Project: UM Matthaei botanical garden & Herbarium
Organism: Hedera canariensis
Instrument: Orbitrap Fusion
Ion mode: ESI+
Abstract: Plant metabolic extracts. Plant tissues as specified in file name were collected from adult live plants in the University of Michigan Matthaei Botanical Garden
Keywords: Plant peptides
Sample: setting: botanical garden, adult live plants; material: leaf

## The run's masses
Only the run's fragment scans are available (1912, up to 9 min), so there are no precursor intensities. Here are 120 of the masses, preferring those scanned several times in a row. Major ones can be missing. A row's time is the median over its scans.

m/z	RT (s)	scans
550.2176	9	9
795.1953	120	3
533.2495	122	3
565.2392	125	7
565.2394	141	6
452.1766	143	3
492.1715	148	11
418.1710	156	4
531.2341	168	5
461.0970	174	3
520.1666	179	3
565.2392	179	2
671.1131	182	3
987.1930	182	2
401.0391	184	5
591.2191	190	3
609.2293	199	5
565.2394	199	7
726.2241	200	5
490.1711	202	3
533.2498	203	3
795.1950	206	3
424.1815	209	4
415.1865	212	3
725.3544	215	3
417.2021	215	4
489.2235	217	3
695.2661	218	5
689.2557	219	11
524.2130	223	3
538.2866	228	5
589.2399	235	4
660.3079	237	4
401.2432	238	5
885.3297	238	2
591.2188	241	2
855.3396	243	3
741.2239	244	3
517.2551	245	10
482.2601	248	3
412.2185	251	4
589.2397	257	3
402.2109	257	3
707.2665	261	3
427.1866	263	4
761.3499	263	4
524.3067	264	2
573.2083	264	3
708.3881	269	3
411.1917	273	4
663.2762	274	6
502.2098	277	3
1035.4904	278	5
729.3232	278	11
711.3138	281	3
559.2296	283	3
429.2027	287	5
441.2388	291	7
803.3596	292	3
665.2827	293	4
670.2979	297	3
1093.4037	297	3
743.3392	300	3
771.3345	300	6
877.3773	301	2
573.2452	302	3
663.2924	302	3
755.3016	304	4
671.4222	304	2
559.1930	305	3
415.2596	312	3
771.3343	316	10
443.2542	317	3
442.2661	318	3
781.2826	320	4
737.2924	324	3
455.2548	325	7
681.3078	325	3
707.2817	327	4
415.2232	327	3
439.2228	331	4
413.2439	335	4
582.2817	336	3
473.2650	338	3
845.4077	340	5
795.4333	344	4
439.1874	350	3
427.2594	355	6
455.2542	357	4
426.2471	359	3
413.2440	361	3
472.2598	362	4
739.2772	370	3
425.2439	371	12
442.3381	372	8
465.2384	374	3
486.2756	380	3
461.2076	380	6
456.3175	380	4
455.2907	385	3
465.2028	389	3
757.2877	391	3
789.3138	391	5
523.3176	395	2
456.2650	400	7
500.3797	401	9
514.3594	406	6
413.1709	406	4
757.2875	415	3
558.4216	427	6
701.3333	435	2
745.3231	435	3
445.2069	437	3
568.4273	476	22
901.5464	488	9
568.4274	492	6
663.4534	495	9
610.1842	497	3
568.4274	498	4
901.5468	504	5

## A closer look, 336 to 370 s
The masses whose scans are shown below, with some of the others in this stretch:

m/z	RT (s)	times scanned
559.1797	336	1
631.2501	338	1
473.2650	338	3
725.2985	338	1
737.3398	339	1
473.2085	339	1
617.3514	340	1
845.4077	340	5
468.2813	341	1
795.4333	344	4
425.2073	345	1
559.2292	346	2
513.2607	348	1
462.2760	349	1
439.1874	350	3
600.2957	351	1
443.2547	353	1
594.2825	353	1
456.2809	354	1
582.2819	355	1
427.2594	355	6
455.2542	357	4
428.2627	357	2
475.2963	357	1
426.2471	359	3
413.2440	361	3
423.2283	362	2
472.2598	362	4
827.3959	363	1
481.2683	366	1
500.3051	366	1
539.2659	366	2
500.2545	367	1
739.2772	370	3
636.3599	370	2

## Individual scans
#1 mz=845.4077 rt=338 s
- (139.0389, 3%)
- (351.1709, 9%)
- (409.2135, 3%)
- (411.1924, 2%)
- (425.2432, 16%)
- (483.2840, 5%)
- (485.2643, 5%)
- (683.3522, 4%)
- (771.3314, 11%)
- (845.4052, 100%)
Ion formula probably C46H62NaO13+. Another ion of the same compound would help confirm this.

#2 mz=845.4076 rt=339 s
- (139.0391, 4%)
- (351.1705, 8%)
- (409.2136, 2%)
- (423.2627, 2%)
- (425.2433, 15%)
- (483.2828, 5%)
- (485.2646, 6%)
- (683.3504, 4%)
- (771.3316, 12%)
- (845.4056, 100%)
Ion formula probably C46H62NaO13+. Another ion of the same compound would help confirm this.

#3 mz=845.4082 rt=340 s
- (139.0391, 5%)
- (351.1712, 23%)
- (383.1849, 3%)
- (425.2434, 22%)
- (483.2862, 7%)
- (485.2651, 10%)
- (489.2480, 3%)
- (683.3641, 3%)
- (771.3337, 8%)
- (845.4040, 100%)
Ion formula probably C46H62NaO13+. Another ion of the same compound would help confirm this.

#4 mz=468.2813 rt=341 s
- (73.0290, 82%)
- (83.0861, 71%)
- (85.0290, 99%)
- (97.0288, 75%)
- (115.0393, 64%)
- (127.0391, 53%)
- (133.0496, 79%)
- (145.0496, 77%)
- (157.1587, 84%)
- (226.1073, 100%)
The ion is C21H42NO10+. Estimated probability 0.99.
Peak formulas, by exact mass: 226.1073 C11H16NO4+ | 157.1587 C10H21O+ | 145.0496 C6H9O4+ | 133.0496 C5H9O4+ | 127.0391 C6H7O3+ | 115.0393 C5H7O3+ | 97.0288 C5H5O2+ | 85.0290 C4H5O2+ | 83.0861 C6H11+ | 73.0290 C3H5O2+

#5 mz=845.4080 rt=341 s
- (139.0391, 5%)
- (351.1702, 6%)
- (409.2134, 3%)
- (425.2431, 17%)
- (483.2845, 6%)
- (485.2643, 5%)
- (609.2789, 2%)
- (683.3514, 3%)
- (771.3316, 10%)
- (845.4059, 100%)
Ion formula probably C46H62NaO13+. Another ion of the same compound would help confirm this.

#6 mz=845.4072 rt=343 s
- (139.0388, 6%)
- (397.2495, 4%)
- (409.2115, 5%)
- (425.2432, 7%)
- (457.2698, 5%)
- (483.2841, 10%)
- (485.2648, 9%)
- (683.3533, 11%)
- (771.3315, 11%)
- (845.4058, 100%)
Ion formula probably C46H62NaO13+. Another ion of the same compound would help confirm this.

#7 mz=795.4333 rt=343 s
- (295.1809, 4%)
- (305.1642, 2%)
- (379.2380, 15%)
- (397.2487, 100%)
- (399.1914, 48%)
Ion formula probably C42H65O14+. The selected precursor is its M+2 isotope peak.

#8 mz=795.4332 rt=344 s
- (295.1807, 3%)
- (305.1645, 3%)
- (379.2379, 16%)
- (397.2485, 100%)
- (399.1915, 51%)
Ion formula probably C42H65O14+. The selected precursor is its M+2 isotope peak.

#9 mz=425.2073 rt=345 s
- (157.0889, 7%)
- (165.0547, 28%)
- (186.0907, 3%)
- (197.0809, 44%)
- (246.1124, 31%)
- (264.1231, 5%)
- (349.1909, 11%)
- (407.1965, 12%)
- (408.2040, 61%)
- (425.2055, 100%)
Ion C24H29N2O5+, likely [M+H]+ of C24H28N2O5; structure open. Estimated probability 0.89.
Peak formulas, by exact mass: 425.2055 C24H29N2O5+ precursor | 408.2040 C24H28N2O4+• | 407.1965 C24H27N2O4+ | 349.1909 C22H25N2O2+ | 264.1231 C14H18NO4+ | 246.1124 C14H16NO3+ | 197.0809 C10H13O4+ | 186.0907 C12H12NO+ | 165.0547 C9H9O3+ | 157.0889 C11H11N+•
Chance of each structure for C24H28N2O5 [M+H]+: Alstiphyllanine A, CC=C1C[N+]2([O-])C3CC1C1(C(=O)OC)C(OC(C)=O)C4(CC12)c1ccccc1N(C)C34 (0.35) | CC=C1C[N+]2([O-])C3CC1C(COC(C)=O)(C(=O)OC)C2Cc1c3n(C)c2ccccc12 (in silico) (0.03) | other (0.62)

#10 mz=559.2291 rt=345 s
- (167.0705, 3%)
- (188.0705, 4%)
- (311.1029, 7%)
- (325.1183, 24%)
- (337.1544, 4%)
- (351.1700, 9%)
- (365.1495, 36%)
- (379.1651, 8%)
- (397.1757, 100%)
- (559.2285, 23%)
Ion C28H35N2O10+, likely [M+H]+ of C28H34N2O10; structure open. Estimated probability 0.77.
Peak formulas, by exact mass: 559.2285 C28H35N2O10+ precursor | 397.1757 C22H25N2O5+ | 379.1651 C22H23N2O4+ | 365.1495 C21H21N2O4+ | 351.1700 C21H23N2O3+ | 325.1183 C18H17N2O4+ | 311.1029 C17H15N2O4+ | 188.0705 C11H10NO2+

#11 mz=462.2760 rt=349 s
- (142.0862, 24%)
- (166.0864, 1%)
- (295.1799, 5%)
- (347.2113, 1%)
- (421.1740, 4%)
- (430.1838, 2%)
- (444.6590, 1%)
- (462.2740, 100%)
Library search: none. Candidate ion formulas, none certain: C28H36N3O3+, score 0.15. Small ions: 142.0862 C7H12NO2+.

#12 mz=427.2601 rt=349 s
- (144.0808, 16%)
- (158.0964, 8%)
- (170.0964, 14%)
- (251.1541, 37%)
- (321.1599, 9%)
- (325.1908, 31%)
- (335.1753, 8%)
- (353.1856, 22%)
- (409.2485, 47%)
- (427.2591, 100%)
Ion C25H35N2O4+, likely [M+H]+ of C25H34N2O4; structure open. Estimated probability 0.99.
Peak formulas, by exact mass: 427.2591 C25H35N2O4+ precursor | 409.2485 C25H33N2O3+ | 353.1856 C21H25N2O3+ | 325.1908 C20H25N2O2+ | 251.1541 C17H19N2+ | 170.0964 C12H12N+ | 158.0964 C11H12N+ | 144.0808 C10H10N+

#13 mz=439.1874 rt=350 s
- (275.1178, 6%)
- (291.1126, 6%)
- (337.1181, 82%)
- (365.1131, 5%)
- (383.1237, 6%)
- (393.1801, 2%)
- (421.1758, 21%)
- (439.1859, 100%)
Ion formula probably C24H27N2O6+. Estimated probability 0.83.
Peak formulas, by exact mass: 439.1859 C24H27N2O6+ precursor | 421.1758 C24H25N2O5+ | 383.1237 C20H19N2O6+ | 365.1131 C20H17N2O5+ | 337.1181 C19H17N2O4+ | 291.1126 C18H15N2O2+ | 275.1178 C18H15N2O+

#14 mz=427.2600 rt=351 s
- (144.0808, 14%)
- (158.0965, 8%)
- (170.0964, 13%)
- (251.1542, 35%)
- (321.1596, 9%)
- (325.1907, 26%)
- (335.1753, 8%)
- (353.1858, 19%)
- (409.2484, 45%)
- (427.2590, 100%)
Ion C25H35N2O4+, likely [M+H]+ of C25H34N2O4; structure open. Estimated probability 0.99. Likely class: Corynanthean-type alkaloids.
Peak formulas, by exact mass: 427.2590 C25H35N2O4+ precursor | 409.2484 C25H33N2O3+ | 353.1858 C21H25N2O3+ | 325.1907 C20H25N2O2+ | 251.1542 C17H19N2+ | 170.0964 C12H12N+ | 158.0965 C11H12N+ | 144.0808 C10H10N+

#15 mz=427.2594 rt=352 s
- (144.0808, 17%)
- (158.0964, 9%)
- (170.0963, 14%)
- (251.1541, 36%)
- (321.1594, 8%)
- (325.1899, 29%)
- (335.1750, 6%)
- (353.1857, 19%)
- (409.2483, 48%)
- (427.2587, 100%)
Ion C25H35N2O4+, likely [M+H]+ of C25H34N2O4; structure open. Estimated probability 0.99. Likely class: Corynanthean-type alkaloids.
Peak formulas, by exact mass: 427.2587 C25H35N2O4+ precursor | 409.2483 C25H33N2O3+ | 353.1857 C21H25N2O3+ | 251.1541 C17H19N2+ | 170.0963 C12H12N+ | 158.0964 C11H12N+ | 144.0808 C10H10N+

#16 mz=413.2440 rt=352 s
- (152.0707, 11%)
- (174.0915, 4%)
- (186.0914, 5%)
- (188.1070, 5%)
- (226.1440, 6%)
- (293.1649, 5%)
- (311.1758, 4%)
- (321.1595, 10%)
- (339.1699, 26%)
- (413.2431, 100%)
Ion formula probably C24H33N2O4+. Estimated probability 0.75.
Peak formulas, by exact mass: 413.2431 C24H33N2O4+ precursor | 339.1699 C20H23N2O3+ | 311.1758 C19H23N2O2+ | 293.1649 C19H21N2O+ | 226.1440 C12H20NO3+ | 188.1070 C12H14NO+ | 186.0914 C12H12NO+ | 174.0915 C11H12NO+ | 152.0707 C8H10NO2+

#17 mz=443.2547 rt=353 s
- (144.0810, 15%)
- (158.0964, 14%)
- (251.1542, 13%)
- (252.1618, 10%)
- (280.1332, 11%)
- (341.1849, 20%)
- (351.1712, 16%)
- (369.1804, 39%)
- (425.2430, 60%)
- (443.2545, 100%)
Ion C25H35N2O5+, likely [M+H]+ of C25H34N2O5; structure open. Estimated probability 0.71.
Peak formulas, by exact mass: 443.2545 C25H35N2O5+ precursor | 425.2430 C25H33N2O4+ | 369.1804 C21H25N2O4+ | 280.1332 C18H18NO2+ | 252.1618 C17H20N2+• | 251.1542 C17H19N2+ | 158.0964 C11H12N+ | 144.0810 C10H10N+

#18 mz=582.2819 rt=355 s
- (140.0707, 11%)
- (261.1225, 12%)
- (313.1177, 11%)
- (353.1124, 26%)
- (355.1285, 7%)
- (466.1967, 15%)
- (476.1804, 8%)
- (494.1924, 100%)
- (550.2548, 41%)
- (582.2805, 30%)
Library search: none. No formula scored well. Neutral losses: CH4O to 550.2548. Small ions: 140.0707 C7H10NO2+.

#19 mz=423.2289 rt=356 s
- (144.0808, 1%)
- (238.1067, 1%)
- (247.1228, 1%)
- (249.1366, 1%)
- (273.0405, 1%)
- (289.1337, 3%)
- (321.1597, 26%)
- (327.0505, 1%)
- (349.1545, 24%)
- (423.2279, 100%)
Ion C25H31N2O4+, likely [M+H]+ of C25H30N2O4; structure open. Estimated probability 0.85.
Peak formulas, by exact mass: 423.2279 C25H31N2O4+ precursor | 349.1545 C21H21N2O3+ | 321.1597 C20H21N2O2+ | 289.1337 C19H17N2O+ | 144.0808 C10H10N+

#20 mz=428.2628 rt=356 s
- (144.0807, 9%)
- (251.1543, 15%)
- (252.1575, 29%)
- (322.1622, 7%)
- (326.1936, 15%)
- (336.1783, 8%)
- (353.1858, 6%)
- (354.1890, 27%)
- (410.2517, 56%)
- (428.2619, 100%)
Ion formula probably C25H35N2O4+. The selected precursor is its M+1 isotope peak.

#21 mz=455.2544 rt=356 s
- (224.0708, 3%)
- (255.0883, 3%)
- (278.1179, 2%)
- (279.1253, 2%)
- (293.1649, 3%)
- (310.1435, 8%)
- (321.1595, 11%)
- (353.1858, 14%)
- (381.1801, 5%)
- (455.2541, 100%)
Ion C26H35N2O5+, likely [M+H]+ of C26H34N2O5; structure open. Estimated probability 0.94.
Peak formulas, by exact mass: 455.2541 C26H35N2O5+ precursor | 381.1801 C22H25N2O4+ | 353.1858 C21H25N2O3+ | 321.1595 C20H21N2O2+ | 310.1435 C19H20NO3+ | 293.1649 C19H21N2O+ | 279.1253 C18H17NO2+• | 278.1179 C18H16NO2+ | 255.0883 C15H13NO3+• | 224.0708 C14H10NO2+

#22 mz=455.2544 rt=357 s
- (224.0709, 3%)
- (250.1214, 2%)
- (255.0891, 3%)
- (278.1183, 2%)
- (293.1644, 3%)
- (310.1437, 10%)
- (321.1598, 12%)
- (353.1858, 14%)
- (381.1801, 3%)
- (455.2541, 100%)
Ion C26H35N2O5+, likely [M+H]+ of C26H34N2O5; structure open. Estimated probability 0.94.
Peak formulas, by exact mass: 455.2541 C26H35N2O5+ precursor | 381.1801 C22H25N2O4+ | 353.1858 C21H25N2O3+ | 321.1598 C20H21N2O2+ | 310.1437 C19H20NO3+ | 293.1644 C19H21N2O+ | 278.1183 C18H16NO2+ | 255.0891 C15H13NO3+• | 224.0709 C14H10NO2+

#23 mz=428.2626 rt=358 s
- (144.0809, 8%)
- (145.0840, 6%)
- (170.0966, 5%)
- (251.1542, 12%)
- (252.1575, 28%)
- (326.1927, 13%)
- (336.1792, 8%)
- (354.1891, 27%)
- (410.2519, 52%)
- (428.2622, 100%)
Ion formula probably C25H35N2O4+. The selected precursor is its M+1 isotope peak.

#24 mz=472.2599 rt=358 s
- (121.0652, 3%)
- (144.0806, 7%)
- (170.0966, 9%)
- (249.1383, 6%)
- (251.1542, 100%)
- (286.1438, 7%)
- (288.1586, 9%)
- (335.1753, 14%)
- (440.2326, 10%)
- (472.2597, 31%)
The ion is C29H34N3O3+. Estimated probability 0.94.
Peak formulas, by exact mass: 472.2597 C29H34N3O3+ precursor | 440.2326 C28H30N3O2+ | 335.1753 C21H23N2O2+ | 286.1438 C17H20NO3+ | 251.1542 C17H19N2+ | 249.1383 C17H17N2+ | 170.0966 C12H12N+ | 144.0806 C10H10N+

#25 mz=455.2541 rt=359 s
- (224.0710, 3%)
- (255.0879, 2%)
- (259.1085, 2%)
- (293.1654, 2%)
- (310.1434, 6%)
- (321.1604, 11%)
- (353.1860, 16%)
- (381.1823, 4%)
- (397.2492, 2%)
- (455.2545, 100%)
Ion C26H35N2O5+, likely [M+H]+ of C26H34N2O5; structure open. Estimated probability 0.90.
Peak formulas, by exact mass: 455.2545 C26H35N2O5+ precursor | 397.2492 C24H33N2O3+ | 381.1823 C22H25N2O4+ | 353.1860 C21H25N2O3+ | 321.1604 C20H21N2O2+ | 310.1434 C19H20NO3+ | 293.1654 C19H21N2O+ | 259.1085 C14H15N2O3+ | 224.0710 C14H10NO2+

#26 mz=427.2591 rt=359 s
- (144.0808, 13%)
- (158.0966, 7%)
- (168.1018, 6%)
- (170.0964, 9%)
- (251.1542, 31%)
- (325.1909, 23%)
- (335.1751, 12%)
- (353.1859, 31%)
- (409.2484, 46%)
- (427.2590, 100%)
Ion C25H35N2O4+, likely [M+H]+ of C25H34N2O4; structure open. Estimated probability 0.99. Likely class: Corynanthean-type alkaloids.
Peak formulas, by exact mass: 427.2590 C25H35N2O4+ precursor | 409.2484 C25H33N2O3+ | 353.1859 C21H25N2O3+ | 325.1909 C20H25N2O2+ | 251.1542 C17H19N2+ | 170.0964 C12H12N+ | 168.1018 C9H14NO2+ | 158.0966 C11H12N+ | 144.0808 C10H10N+

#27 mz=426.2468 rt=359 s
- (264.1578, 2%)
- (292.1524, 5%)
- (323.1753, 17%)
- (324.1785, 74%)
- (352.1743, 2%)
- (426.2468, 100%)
The ion is C25H33N2O4+. The selected precursor is its M+1 isotope peak.

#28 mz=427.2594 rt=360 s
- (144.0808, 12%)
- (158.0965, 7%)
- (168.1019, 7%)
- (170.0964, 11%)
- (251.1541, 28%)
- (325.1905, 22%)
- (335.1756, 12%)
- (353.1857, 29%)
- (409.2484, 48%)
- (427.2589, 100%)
Ion C25H35N2O4+, likely [M+H]+ of C25H34N2O4; structure open. Estimated probability 0.99.
Peak formulas, by exact mass: 427.2589 C25H35N2O4+ precursor | 409.2484 C25H33N2O3+ | 353.1857 C21H25N2O3+ | 325.1905 C20H25N2O2+ | 251.1541 C17H19N2+ | 170.0964 C12H12N+ | 168.1019 C9H14NO2+ | 158.0965 C11H12N+ | 144.0808 C10H10N+

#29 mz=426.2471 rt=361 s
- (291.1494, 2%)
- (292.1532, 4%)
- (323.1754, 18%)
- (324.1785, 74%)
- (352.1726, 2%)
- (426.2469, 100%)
The ion is C25H33N2O4+. The selected precursor is its M+1 isotope peak.

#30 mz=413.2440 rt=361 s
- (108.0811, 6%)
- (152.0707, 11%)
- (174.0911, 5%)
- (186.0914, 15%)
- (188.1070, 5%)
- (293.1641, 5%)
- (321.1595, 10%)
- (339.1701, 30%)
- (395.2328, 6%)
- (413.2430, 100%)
Ion formula probably C24H33N2O4+. Estimated probability 0.75.
Peak formulas, by exact mass: 413.2430 C24H33N2O4+ precursor | 395.2328 C24H31N2O3+ | 339.1701 C20H23N2O3+ | 188.1070 C12H14NO+ | 186.0914 C12H12NO+ | 174.0911 C11H12NO+ | 152.0707 C8H10NO2+ | 108.0811 C7H10N+

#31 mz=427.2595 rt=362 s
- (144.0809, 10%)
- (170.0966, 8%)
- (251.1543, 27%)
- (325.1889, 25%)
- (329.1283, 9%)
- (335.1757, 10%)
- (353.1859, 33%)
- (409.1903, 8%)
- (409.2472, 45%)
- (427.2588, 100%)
Ion C25H35N2O4+, likely [M+H]+ of C25H34N2O4; structure open.

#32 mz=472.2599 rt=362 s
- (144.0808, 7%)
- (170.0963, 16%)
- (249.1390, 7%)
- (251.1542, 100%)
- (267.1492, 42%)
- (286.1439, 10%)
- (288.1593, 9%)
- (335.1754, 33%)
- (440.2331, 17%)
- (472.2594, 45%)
The ion is C29H34N3O3+. Estimated probability 0.94.
Peak formulas, by exact mass: 472.2594 C29H34N3O3+ precursor | 440.2331 C28H30N3O2+ | 335.1754 C21H23N2O2+ | 288.1593 C17H22NO3+ | 286.1439 C17H20NO3+ | 267.1492 C17H19N2O+ | 251.1542 C17H19N2+ | 249.1390 C17H17N2+ | 170.0963 C12H12N+ | 144.0808 C10H10N+

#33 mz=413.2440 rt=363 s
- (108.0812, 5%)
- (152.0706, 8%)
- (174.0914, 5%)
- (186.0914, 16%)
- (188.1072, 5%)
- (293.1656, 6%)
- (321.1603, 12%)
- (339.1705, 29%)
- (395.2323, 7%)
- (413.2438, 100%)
Ion formula probably C24H33N2O4+. Estimated probability 0.75.
Peak formulas, by exact mass: 413.2438 C24H33N2O4+ precursor | 395.2323 C24H31N2O3+ | 339.1705 C20H23N2O3+ | 293.1656 C19H21N2O+ | 188.1072 C12H14NO+ | 186.0914 C12H12NO+ | 174.0914 C11H12NO+ | 152.0706 C8H10NO2+ | 108.0812 C7H10N+

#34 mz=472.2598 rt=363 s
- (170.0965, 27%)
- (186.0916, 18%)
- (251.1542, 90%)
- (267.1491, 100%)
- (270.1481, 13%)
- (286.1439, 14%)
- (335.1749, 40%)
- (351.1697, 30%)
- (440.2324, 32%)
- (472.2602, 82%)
The ion is C29H34N3O3+. Estimated probability 0.94.
Peak formulas, by exact mass: 472.2602 C29H34N3O3+ precursor | 440.2324 C28H30N3O2+ | 351.1697 C21H23N2O3+ | 335.1749 C21H23N2O2+ | 286.1439 C17H20NO3+ | 267.1491 C17H19N2O+ | 251.1542 C17H19N2+ | 186.0916 C12H12NO+ | 170.0965 C12H12N+

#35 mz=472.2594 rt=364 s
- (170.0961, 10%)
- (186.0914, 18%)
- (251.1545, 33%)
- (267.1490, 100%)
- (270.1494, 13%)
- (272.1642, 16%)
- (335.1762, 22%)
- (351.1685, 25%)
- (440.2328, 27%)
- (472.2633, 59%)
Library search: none. Candidate ion formulas, none certain: C29H34N3O3+, score 0.30. Neutral losses: CH4O to 440.2328. Small ions: 170.0961 C12H12N+.

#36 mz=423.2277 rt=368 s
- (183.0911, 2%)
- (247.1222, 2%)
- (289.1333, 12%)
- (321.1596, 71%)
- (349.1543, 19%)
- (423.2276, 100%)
Ion C25H31N2O4+, likely [M+H]+ of C25H30N2O4; structure open. Estimated probability 0.86.
Peak formulas, by exact mass: 423.2276 C25H31N2O4+ precursor | 349.1543 C21H21N2O3+ | 321.1596 C20H21N2O2+ | 289.1333 C19H17N2O+

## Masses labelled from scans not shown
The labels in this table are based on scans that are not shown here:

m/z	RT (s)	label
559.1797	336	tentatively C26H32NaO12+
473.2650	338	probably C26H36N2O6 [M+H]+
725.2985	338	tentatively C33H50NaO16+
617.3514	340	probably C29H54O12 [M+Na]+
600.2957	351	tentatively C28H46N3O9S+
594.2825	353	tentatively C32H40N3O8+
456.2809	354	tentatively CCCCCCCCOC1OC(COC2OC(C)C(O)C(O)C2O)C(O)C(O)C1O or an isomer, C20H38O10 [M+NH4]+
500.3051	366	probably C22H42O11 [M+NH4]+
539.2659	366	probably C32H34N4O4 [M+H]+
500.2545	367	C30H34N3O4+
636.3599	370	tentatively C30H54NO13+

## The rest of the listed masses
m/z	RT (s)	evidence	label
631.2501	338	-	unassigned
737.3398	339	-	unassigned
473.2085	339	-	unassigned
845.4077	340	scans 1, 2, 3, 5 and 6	tentatively C46H62NaO13+
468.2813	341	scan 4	C21H42NO10+
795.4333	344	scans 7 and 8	perhaps an isotope peak of C42H65O14+
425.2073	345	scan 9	probably C24H28N2O5 [M+H]+
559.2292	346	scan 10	probably C28H34N2O10 [M+H]+
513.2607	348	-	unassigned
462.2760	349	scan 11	unassigned
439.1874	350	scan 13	tentatively C24H27N2O6+
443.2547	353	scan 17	probably C25H34N2O5 [M+H]+
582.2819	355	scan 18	unassigned
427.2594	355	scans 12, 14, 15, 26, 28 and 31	probably C25H34N2O4 [M+H]+
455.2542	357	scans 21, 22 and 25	probably C26H34N2O5 [M+H]+
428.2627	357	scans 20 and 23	perhaps an isotope peak of C25H35N2O4+
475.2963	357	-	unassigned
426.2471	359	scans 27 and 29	perhaps an isotope peak of C25H33N2O4+
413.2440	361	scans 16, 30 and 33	tentatively C24H33N2O4+
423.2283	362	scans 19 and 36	probably C25H30N2O4 [M+H]+
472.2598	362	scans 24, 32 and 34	C29H34N3O3+
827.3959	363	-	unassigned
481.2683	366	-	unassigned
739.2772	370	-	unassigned